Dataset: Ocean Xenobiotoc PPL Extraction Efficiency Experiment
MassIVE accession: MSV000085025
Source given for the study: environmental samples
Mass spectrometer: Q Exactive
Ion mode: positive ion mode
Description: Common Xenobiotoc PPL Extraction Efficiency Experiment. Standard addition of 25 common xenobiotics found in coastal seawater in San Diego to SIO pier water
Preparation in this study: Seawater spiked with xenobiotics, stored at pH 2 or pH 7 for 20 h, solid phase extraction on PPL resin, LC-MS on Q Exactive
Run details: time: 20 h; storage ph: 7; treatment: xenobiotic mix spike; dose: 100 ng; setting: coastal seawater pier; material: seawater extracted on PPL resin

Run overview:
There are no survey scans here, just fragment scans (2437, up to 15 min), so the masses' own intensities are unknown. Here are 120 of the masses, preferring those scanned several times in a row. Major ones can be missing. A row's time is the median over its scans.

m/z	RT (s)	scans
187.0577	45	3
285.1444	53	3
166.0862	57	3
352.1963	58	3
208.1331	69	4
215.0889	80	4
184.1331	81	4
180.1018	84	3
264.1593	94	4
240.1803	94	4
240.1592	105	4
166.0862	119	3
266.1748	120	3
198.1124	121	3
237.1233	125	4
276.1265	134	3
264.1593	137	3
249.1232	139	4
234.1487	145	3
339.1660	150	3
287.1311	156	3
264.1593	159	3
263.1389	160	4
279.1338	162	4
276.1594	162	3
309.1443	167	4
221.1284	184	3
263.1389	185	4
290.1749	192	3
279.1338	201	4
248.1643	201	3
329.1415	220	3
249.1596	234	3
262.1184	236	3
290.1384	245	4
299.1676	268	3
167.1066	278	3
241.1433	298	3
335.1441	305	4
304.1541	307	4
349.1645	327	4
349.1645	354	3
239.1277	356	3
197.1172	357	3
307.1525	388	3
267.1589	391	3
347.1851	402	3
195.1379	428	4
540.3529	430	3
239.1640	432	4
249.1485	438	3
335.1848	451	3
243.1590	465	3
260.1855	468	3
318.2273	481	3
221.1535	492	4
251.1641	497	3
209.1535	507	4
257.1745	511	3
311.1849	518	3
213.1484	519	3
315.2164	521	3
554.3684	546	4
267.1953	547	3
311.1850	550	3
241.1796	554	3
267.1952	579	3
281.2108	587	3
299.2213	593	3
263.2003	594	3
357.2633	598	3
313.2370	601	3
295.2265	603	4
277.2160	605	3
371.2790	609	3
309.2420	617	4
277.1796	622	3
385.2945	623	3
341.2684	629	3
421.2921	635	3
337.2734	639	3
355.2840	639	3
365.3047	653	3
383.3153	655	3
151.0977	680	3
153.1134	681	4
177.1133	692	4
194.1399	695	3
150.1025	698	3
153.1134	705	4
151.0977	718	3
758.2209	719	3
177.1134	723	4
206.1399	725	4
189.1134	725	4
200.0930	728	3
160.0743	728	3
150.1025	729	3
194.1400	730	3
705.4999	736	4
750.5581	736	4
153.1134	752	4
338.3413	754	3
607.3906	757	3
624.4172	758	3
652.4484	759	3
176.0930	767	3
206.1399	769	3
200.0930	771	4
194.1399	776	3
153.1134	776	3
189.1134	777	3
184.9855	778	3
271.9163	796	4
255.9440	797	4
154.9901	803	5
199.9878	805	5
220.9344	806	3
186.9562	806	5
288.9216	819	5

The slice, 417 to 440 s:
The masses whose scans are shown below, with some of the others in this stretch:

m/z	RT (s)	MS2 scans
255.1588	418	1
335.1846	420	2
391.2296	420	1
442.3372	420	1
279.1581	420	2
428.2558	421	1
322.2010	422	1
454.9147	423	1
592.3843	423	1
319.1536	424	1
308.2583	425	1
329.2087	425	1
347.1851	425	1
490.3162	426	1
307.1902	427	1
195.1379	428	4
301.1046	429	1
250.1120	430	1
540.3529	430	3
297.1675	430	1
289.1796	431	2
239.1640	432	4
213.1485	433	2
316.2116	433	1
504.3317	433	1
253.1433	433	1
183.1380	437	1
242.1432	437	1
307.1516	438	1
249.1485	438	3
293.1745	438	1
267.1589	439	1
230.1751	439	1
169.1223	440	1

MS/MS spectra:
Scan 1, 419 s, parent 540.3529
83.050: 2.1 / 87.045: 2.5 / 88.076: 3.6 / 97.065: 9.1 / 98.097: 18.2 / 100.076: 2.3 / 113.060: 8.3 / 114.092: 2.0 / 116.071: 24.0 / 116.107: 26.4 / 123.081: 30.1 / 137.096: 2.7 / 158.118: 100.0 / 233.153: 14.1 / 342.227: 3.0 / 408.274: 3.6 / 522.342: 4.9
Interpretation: Likely formula C29H49NO8 ([M+H]+, ion C29H50NO8+). Likely class: Organooxygen compounds.
Fragment ions: 97.065 C6H9O+; 98.097 C6H12N+; 113.060 C6H9O2+; 116.071 C5H10NO2+; 116.107 C6H14NO+; 123.081 C8H11O+; 158.118 C8H16NO2+; 233.153 C15H21O2+; 522.342 C29H48NO7+ (loss of H2O)
Chance of each structure: Erythralosamine, CCC1OC(=O)C(C)C(O)C(C)C(OC2OC(C)CC(N(C)C)C2O)C2(C)CC(C)C3(OC1(C)C=C3C)O2 as [M+H]+ (0.14); CCC1OC(=O)C(C)C(=O)C(C)C(OC2OC(C)CC(N(C)C)C2O)C(C)CC(C)C(=O)C(C)=CC1(C)O as [M+H]+ (0.12); CCC(O)C(C)(O)C1OC(=O)C(C)C(O)C(C)C(OC2OC(C)CC(N(C)C)C2O)C2(C)CC(C)=C(O2)C1C as [M+H-H2O]+ (0.07); something else (0.67)

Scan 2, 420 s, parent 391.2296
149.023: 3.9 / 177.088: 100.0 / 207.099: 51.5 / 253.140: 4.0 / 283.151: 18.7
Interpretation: [M+H]+ of Hexa(methoxymethyl)melamine (C15H30N6O6); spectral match. COCN(COC)c1nc(N(COC)COC)nc(N(COC)COC)n1 Isomers are not excluded. Compound class: Organic nitrogen compounds / Organonitrogen compounds.
Fragment ions: 177.088 C7H9N6+; 253.140 C9H21N2O6+

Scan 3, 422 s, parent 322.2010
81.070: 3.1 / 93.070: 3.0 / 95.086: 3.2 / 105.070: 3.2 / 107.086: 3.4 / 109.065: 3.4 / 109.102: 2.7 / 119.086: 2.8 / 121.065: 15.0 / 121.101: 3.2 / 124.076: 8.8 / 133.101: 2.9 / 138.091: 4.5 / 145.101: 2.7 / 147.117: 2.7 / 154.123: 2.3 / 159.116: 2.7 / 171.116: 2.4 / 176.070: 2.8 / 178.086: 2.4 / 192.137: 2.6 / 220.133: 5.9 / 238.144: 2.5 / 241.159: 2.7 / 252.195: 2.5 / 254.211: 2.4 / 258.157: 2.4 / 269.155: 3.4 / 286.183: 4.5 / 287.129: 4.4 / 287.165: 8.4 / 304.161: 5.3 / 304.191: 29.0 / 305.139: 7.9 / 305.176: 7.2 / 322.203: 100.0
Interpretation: The ion is C18H28NO4+.
Fragment ions: 81.070 C6H9+; 93.070 C7H9+; 95.086 C7H11+; 105.070 C8H9+; 107.086 C8H11+; 109.065 C7H9O+; 109.102 C8H13+; 119.086 C9H11+; 121.065 C8H9O+; 124.076 C7H10NO+; 138.091 C8H12NO+; 145.101 C11H13+; 147.117 C11H15+; 154.123 C9H16NO+; 159.116 C12H15+; 171.116 C13H15+; 176.070 C10H10NO2+; 178.086 C10H12NO2+; 220.133 C13H18NO2+; 238.144 C13H20NO3+ (loss of C5H8O); 241.159 C17H21O+; 269.155 C18H21O2+ (loss of 2 H2O + NH3); 287.165 C18H23O3+ (loss of H2O + NH3); 304.191 C18H26NO3+ (loss of H2O); 305.176 C18H25O4+ (loss of NH3); 322.203 C18H28NO4+ precursor

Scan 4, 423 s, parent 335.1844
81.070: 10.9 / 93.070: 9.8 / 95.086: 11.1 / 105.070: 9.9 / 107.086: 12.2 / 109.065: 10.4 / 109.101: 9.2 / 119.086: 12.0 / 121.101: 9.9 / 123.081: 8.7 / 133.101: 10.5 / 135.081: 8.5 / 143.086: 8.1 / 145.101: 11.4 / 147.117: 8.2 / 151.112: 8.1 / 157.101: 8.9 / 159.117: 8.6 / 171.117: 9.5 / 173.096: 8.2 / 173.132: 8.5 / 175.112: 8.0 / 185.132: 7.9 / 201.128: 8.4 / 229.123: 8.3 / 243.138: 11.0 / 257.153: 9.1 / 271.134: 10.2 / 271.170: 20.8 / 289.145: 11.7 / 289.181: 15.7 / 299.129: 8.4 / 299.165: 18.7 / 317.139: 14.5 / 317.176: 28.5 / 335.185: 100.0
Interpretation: The ion is C19H27O5+.
Fragment ions: 81.070 C6H9+; 93.070 C7H9+; 95.086 C7H11+; 105.070 C8H9+; 107.086 C8H11+; 109.065 C7H9O+; 109.101 C8H13+; 119.086 C9H11+; 123.081 C8H11O+; 135.081 C9H11O+; 143.086 C11H11+; 145.101 C11H13+; 147.117 C11H15+; 151.112 C10H15O+; 157.101 C12H13+; 159.117 C12H15+; 171.117 C13H15+; 173.096 C12H13O+; 173.132 C13H17+; 175.112 C12H15O+; 185.132 C14H17+; 201.128 C14H17O+; 229.123 C15H17O2+; 243.138 C16H19O2+ (loss of C3H8O3); 257.153 C17H21O2+ (loss of C2H6O3); 271.170 C18H23O2+ (loss of CH2O2 + H2O); 289.145 C17H21O4+ (loss of C2H6O); 289.181 C18H25O3+ (loss of CH2O2); 299.165 C19H23O3+ (loss of 2 H2O); 317.176 C19H25O4+ (loss of H2O); 335.185 C19H27O5+ precursor

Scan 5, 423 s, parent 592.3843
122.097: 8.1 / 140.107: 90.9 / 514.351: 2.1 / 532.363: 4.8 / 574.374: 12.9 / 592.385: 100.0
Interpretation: The ion is C33H54NO8+.
Fragment ions: 122.097 C8H12N+; 140.107 C8H14NO+; 532.363 C31H50NO6+ (loss of C2H4O2); 574.374 C33H52NO7+ (loss of H2O); 592.385 C33H54NO8+ precursor

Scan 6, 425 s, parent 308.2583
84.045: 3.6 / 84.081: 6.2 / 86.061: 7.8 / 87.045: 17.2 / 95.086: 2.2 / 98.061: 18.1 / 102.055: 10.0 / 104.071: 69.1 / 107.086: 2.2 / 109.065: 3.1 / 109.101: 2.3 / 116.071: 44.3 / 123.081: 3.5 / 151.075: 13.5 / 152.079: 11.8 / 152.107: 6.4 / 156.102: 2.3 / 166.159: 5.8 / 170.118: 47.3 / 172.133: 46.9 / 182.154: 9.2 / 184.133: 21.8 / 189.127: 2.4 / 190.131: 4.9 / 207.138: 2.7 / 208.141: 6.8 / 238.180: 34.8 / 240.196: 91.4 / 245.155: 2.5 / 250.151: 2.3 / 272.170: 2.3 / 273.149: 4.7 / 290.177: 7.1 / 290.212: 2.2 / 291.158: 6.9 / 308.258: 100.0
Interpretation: Tentative composition C19H34NO2+.
Fragment ions: 84.081 C5H10N+; 86.061 C4H8NO+; 87.045 C4H7O2+; 98.061 C5H8NO+; 102.055 C4H8NO2+; 104.071 C4H10NO2+; 116.071 C5H10NO2+; 151.075 C9H11O2+; 152.107 C9H14NO+; 166.159 C11H20N+; 170.118 C9H16NO2+; 172.133 C9H18NO2+; 182.154 C11H20NO+; 184.133 C10H18NO2+; 238.180 C14H24NO2+ (loss of C5H10); 240.196 C14H26NO2+ (loss of C5H8); 308.258 C19H34NO2+ precursor

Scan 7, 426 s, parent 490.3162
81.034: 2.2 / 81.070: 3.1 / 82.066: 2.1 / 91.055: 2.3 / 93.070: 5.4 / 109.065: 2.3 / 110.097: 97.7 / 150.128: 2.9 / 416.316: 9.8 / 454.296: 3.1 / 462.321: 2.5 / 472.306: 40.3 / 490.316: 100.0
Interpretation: The ion is C28H44NO6+.
Fragment ions: 93.070 C7H9+; 110.097 C7H12N+; 416.316 C26H42NO3+ (loss of C2H2O3); 472.306 C28H42NO5+ (loss of H2O); 490.316 C28H44NO6+ precursor

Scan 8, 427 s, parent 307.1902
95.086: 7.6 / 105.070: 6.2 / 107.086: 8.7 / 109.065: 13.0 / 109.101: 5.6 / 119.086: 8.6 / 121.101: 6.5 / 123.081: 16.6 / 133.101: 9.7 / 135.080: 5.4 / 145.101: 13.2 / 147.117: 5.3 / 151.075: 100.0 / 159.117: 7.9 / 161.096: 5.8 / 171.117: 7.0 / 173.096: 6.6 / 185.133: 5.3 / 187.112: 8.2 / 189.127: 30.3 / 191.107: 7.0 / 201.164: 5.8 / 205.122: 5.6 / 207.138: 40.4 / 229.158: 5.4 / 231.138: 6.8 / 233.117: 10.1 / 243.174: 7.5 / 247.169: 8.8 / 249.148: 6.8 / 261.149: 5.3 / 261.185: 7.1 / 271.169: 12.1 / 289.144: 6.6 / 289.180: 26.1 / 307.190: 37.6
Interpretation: The ion is C18H27O4+.
Fragment ions: 95.086 C7H11+; 105.070 C8H9+; 107.086 C8H11+; 109.065 C7H9O+; 109.101 C8H13+; 119.086 C9H11+; 123.081 C8H11O+; 135.080 C9H11O+; 145.101 C11H13+; 147.117 C11H15+; 151.075 C9H11O2+; 159.117 C12H15+; 161.096 C11H13O+; 171.117 C13H15+; 173.096 C12H13O+; 185.133 C14H17+; 187.112 C13H15O+; 189.127 C13H17O+; 191.107 C12H15O2+; 201.164 C15H21+; 205.122 C13H17O2+; 207.138 C13H19O2+; 229.158 C16H21O+ (loss of C2H6O3); 231.138 C15H19O2+ (loss of C3H8O2); 233.117 C14H17O3+ (loss of C4H10O); 243.174 C17H23O+ (loss of CH2O2 + H2O); 247.169 C16H23O2+ (loss of C2H4O2); 249.148 C15H21O3+ (loss of C3H6O); 261.149 C16H21O3+ (loss of C2H6O); 261.185 C17H25O2+ (loss of CH2O2); 271.169 C18H23O2+ (loss of 2 H2O); 289.180 C18H25O3+ (loss of H2O); 307.190 C18H27O4+ precursor

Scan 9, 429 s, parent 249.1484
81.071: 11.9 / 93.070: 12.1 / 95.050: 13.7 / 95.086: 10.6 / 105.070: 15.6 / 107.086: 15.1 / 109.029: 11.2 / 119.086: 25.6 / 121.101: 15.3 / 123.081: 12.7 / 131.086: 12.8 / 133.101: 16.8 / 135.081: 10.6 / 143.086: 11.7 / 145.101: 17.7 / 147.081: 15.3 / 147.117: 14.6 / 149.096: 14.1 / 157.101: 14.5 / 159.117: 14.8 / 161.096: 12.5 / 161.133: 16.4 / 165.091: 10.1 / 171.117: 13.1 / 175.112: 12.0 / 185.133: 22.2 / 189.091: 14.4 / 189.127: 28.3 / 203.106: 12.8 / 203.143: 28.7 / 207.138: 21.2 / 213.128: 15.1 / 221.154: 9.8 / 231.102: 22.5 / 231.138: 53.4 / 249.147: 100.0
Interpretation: Tentative: parthenolide (C15H20O3, [M+H]+), C12OC(=O)C(=C)C1CCC(C)=CCCC1(C)OC21, or a close isomer. Could also be Damsin (C=C1C(=O)OC2C1CCC(C)C1CCC(=O)C12C).
Fragment ions: 81.071 C6H9+; 93.070 C7H9+; 95.086 C7H11+; 105.070 C8H9+; 107.086 C8H11+; 119.086 C9H11+; 123.081 C8H11O+; 131.086 C10H11+; 143.086 C11H11+; 145.101 C11H13+; 147.081 C10H11O+; 147.117 C11H15+; 157.101 C12H13+ (loss of C3H8O3); 159.117 C12H15+ (loss of C3H6O3); 161.096 C11H13O+ (loss of C4H8O2); 161.133 C12H17+ (loss of C3H4O3); 171.117 C13H15+ (loss of C2H6O3); 175.112 C12H15O+ (loss of C3H6O2); 185.133 C14H17+ (loss of CH2O2 + H2O); 189.091 C12H13O2+ (loss of C3H8O); 189.127 C13H17O+ (loss of C2H4O2); 203.106 C13H15O2+ (loss of C2H6O); 203.143 C14H19O+ (loss of CH2O2); 213.128 C15H17O+ (loss of 2 H2O); 231.138 C15H19O2+ (loss of H2O); 249.147 C15H21O3+ precursor

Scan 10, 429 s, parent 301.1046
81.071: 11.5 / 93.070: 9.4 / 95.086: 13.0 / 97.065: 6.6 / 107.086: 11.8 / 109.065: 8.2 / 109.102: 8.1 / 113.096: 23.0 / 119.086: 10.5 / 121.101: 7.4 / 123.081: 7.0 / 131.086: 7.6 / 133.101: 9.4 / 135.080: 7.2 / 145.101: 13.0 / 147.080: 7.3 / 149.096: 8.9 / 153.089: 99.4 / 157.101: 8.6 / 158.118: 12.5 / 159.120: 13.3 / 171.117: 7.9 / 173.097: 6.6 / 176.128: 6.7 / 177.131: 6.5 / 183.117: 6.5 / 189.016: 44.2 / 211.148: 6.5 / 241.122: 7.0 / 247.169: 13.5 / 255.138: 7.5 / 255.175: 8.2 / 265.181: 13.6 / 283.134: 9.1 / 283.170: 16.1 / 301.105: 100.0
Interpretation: Likely formula C15H18O5 ([M+Na]+, ion C15H18NaO5+). Likely class: Benzene and substituted derivatives.
Fragment ions: 81.071 C6H9+; 93.070 C7H9+; 95.086 C7H11+; 97.065 C6H9O+; 107.086 C8H11+; 109.065 C7H9O+; 109.102 C8H13+; 113.096 C7H13O+; 119.086 C9H11+; 123.081 C8H11O+; 131.086 C10H11+; 135.080 C9H11O+; 145.101 C11H13+; 147.080 C10H11O+; 149.096 C10H13O+; 153.089 C7H14NaO2+; 157.101 C12H13+; 171.117 C13H15+; 173.097 C12H13O+; 183.117 C14H15+; 189.016 C8H6NaO4+; 301.105 C15H18NaO5+ precursor

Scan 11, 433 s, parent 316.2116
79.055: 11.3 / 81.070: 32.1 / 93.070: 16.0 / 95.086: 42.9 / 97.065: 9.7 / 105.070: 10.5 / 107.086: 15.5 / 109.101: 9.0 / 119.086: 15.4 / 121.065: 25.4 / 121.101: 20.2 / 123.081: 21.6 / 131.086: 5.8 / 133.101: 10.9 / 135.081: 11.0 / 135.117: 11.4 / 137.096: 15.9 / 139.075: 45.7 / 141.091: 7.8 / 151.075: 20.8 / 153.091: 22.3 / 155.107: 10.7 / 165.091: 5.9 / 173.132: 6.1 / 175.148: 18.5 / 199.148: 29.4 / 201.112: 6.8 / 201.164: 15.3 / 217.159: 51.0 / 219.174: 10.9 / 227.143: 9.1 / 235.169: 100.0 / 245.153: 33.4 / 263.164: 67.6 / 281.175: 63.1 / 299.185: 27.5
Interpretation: Likely formula C16H26O5 ([M+NH4]+, ion C16H30NO5+).
Fragment ions: 79.055 C6H7+; 81.070 C6H9+; 93.070 C7H9+; 95.086 C7H11+; 97.065 C6H9O+; 105.070 C8H9+; 107.086 C8H11+; 109.101 C8H13+; 119.086 C9H11+; 121.065 C8H9O+; 123.081 C8H11O+; 131.086 C10H11+; 135.081 C9H11O+; 135.117 C10H15+; 137.096 C9H13O+; 139.075 C8H11O2+; 141.091 C8H13O2+; 151.075 C9H11O2+; 153.091 C9H13O2+; 155.107 C9H15O2+; 165.091 C10H13O2+; 173.132 C13H17+; 175.148 C13H19+; 199.148 C15H19+; 201.112 C10H17O4+; 201.164 C15H21+; 217.159 C15H21O+; 219.174 C15H23O+; 227.143 C16H19O+; 235.169 C15H23O2+; 245.153 C16H21O2+; 263.164 C16H23O3+ (loss of 2 H2O + NH3); 281.175 C16H25O4+ (loss of H2O + NH3); 299.185 C16H27O5+ (loss of NH3)

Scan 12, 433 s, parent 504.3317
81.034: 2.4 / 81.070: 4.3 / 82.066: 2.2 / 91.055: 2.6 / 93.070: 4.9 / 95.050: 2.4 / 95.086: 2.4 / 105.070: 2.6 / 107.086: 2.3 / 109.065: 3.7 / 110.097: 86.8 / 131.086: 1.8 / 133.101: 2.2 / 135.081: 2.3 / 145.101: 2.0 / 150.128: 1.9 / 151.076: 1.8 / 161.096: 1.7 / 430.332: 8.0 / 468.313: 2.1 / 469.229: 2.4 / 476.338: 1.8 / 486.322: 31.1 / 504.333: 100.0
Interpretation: The ion is C29H46NO6+.
Fragment ions: 81.070 C6H9+; 93.070 C7H9+; 109.065 C7H9O+; 110.097 C7H12N+; 430.332 C27H44NO3+ (loss of C2H2O3); 486.322 C29H44NO5+ (loss of H2O); 504.333 C29H46NO6+ precursor

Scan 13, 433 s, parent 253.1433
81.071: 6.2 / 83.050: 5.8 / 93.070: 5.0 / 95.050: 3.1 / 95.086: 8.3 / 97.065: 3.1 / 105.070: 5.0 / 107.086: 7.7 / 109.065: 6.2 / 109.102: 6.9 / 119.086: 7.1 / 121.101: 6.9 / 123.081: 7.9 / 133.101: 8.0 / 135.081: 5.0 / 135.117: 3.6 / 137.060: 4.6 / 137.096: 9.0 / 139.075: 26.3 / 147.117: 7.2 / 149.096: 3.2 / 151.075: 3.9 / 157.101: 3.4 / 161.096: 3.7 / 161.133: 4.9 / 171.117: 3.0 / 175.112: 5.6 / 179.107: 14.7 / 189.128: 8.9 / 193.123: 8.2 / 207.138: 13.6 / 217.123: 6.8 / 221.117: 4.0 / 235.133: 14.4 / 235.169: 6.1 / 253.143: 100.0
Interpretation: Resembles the [M+H-H2O]+ spectrum of artemisinin (CC1CCC2C(C)C(=O)OC3OC4(C)CCC1C32OO4, m/z 265.1434); the precursor differs by -C. That gives C14H21O4+. The formula is firmer than the structure.
Fragment ions: 81.071 C6H9+; 83.050 C5H7O+; 93.070 C7H9+; 95.050 C6H7O+; 95.086 C7H11+; 97.065 C6H9O+; 105.070 C8H9+; 107.086 C8H11+; 109.065 C7H9O+; 109.102 C8H13+; 119.086 C9H11+; 123.081 C8H11O+; 135.081 C9H11O+; 137.096 C9H13O+; 139.075 C8H11O2+; 147.117 C11H15+; 149.096 C10H13O+; 151.075 C9H11O2+; 161.096 C11H13O+ (loss of C3H8O3); 161.133 C12H17+ (loss of C2H4O4); 171.117 C13H15+; 175.112 C12H15O+ (loss of C2H6O3); 179.107 C11H15O2+ (loss of C3H6O2); 189.128 C13H17O+ (loss of CH2O2 + H2O); 193.123 C12H17O2+ (loss of C2H4O2); 207.138 C13H19O2+ (loss of CH2O2); 217.123 C14H17O2+ (loss of 2 H2O); 235.133 C14H19O3+ (loss of H2O); 253.143 C14H21O4+ precursor

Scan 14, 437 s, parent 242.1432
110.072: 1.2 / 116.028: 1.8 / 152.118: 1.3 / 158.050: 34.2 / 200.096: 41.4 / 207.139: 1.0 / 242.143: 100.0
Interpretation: [M+H]+, C10H19N5S, CSc1nc(NC(C)C)nc(NC(C)C)n1, Prometryn [level 2] Stereochemistry is not determined. Belongs to Organoheterocyclic compounds / Triazines.
Fragment ions: 110.072 C5H8N3+; 116.028 C3H6N3S+; 152.118 C8H14N3+ (loss of C2H6N2S); 200.096 C7H14N5S+ (loss of C3H6); 242.143 C10H20N5S+ precursor

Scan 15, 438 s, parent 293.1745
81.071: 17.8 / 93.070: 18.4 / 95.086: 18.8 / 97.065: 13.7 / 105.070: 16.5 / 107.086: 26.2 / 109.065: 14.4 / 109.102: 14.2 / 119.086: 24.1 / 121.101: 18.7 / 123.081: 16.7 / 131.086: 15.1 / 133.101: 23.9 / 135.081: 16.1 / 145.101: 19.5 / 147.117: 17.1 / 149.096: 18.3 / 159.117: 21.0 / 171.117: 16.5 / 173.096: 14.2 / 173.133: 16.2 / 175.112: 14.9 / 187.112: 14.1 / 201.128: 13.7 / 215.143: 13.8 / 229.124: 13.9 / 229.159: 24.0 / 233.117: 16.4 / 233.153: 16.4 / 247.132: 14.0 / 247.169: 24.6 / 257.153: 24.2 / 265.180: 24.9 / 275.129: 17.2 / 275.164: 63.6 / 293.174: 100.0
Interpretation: The ion is C17H25O4+.
Fragment ions: 81.071 C6H9+; 93.070 C7H9+; 95.086 C7H11+; 97.065 C6H9O+; 105.070 C8H9+; 107.086 C8H11+; 109.065 C7H9O+; 109.102 C8H13+; 119.086 C9H11+; 123.081 C8H11O+; 131.086 C10H11+; 135.081 C9H11O+; 145.101 C11H13+; 147.117 C11H15+; 149.096 C10H13O+; 159.117 C12H15+; 171.117 C13H15+; 173.096 C12H13O+; 173.133 C13H17+; 175.112 C12H15O+; 187.112 C13H15O+; 201.128 C14H17O+ (loss of C3H8O3); 215.143 C15H19O+ (loss of C2H6O3); 229.159 C16H21O+ (loss of CH2O2 + H2O); 233.117 C14H17O3+ (loss of C3H8O); 233.153 C15H21O2+ (loss of C2H4O2); 247.169 C16H23O2+ (loss of CH2O2); 257.153 C17H21O2+ (loss of 2 H2O); 265.180 C16H25O3+ (loss of CO); 275.164 C17H23O3+ (loss of H2O); 293.174 C17H25O4+ precursor

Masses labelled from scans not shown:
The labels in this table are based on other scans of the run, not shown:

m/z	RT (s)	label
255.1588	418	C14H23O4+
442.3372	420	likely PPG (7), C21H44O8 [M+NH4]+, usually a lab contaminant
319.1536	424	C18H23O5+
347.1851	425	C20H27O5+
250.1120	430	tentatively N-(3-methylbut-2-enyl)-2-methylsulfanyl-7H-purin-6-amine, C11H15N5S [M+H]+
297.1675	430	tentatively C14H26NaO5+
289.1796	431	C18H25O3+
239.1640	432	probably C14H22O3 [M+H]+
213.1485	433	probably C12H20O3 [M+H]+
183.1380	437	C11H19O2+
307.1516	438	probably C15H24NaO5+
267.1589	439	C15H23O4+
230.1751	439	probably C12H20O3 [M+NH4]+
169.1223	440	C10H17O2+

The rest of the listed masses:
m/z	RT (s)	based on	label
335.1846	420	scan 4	C19H27O5+
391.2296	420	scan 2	putatively Hexa(methoxymethyl)melamine, C15H30N6O6 [M+H]+, usually a lab contaminant
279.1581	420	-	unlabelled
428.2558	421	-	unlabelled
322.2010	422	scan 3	C18H28NO4+
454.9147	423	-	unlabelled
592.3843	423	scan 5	C33H54NO8+
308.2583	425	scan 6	tentatively C19H34NO2+
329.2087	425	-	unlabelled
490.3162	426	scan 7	C28H44NO6+
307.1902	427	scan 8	C18H27O4+
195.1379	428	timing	probably [M+H-H2O]+ of the molecule that gives 213.1485 (C12H20O3)
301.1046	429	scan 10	probably C15H18O5 [M+Na]+
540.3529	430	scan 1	probably C29H49NO8 [M+H]+
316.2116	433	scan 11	probably C16H26O5 [M+NH4]+
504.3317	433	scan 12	C29H46NO6+
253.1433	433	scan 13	C14H21O4+
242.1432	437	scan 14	putatively Prometryn, C10H19N5S [M+H]+
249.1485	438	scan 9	tentatively parthenolide or an isomer, C15H20O3 [M+H]+
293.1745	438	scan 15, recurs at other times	C17H25O4+ (perhaps background, or a peak's tail)

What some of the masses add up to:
- At 433 s, 2 masses probably come from one molecule, C12H20O3: 213.1485 [M+H]+ and 195.1379 [M+H-H2O]+.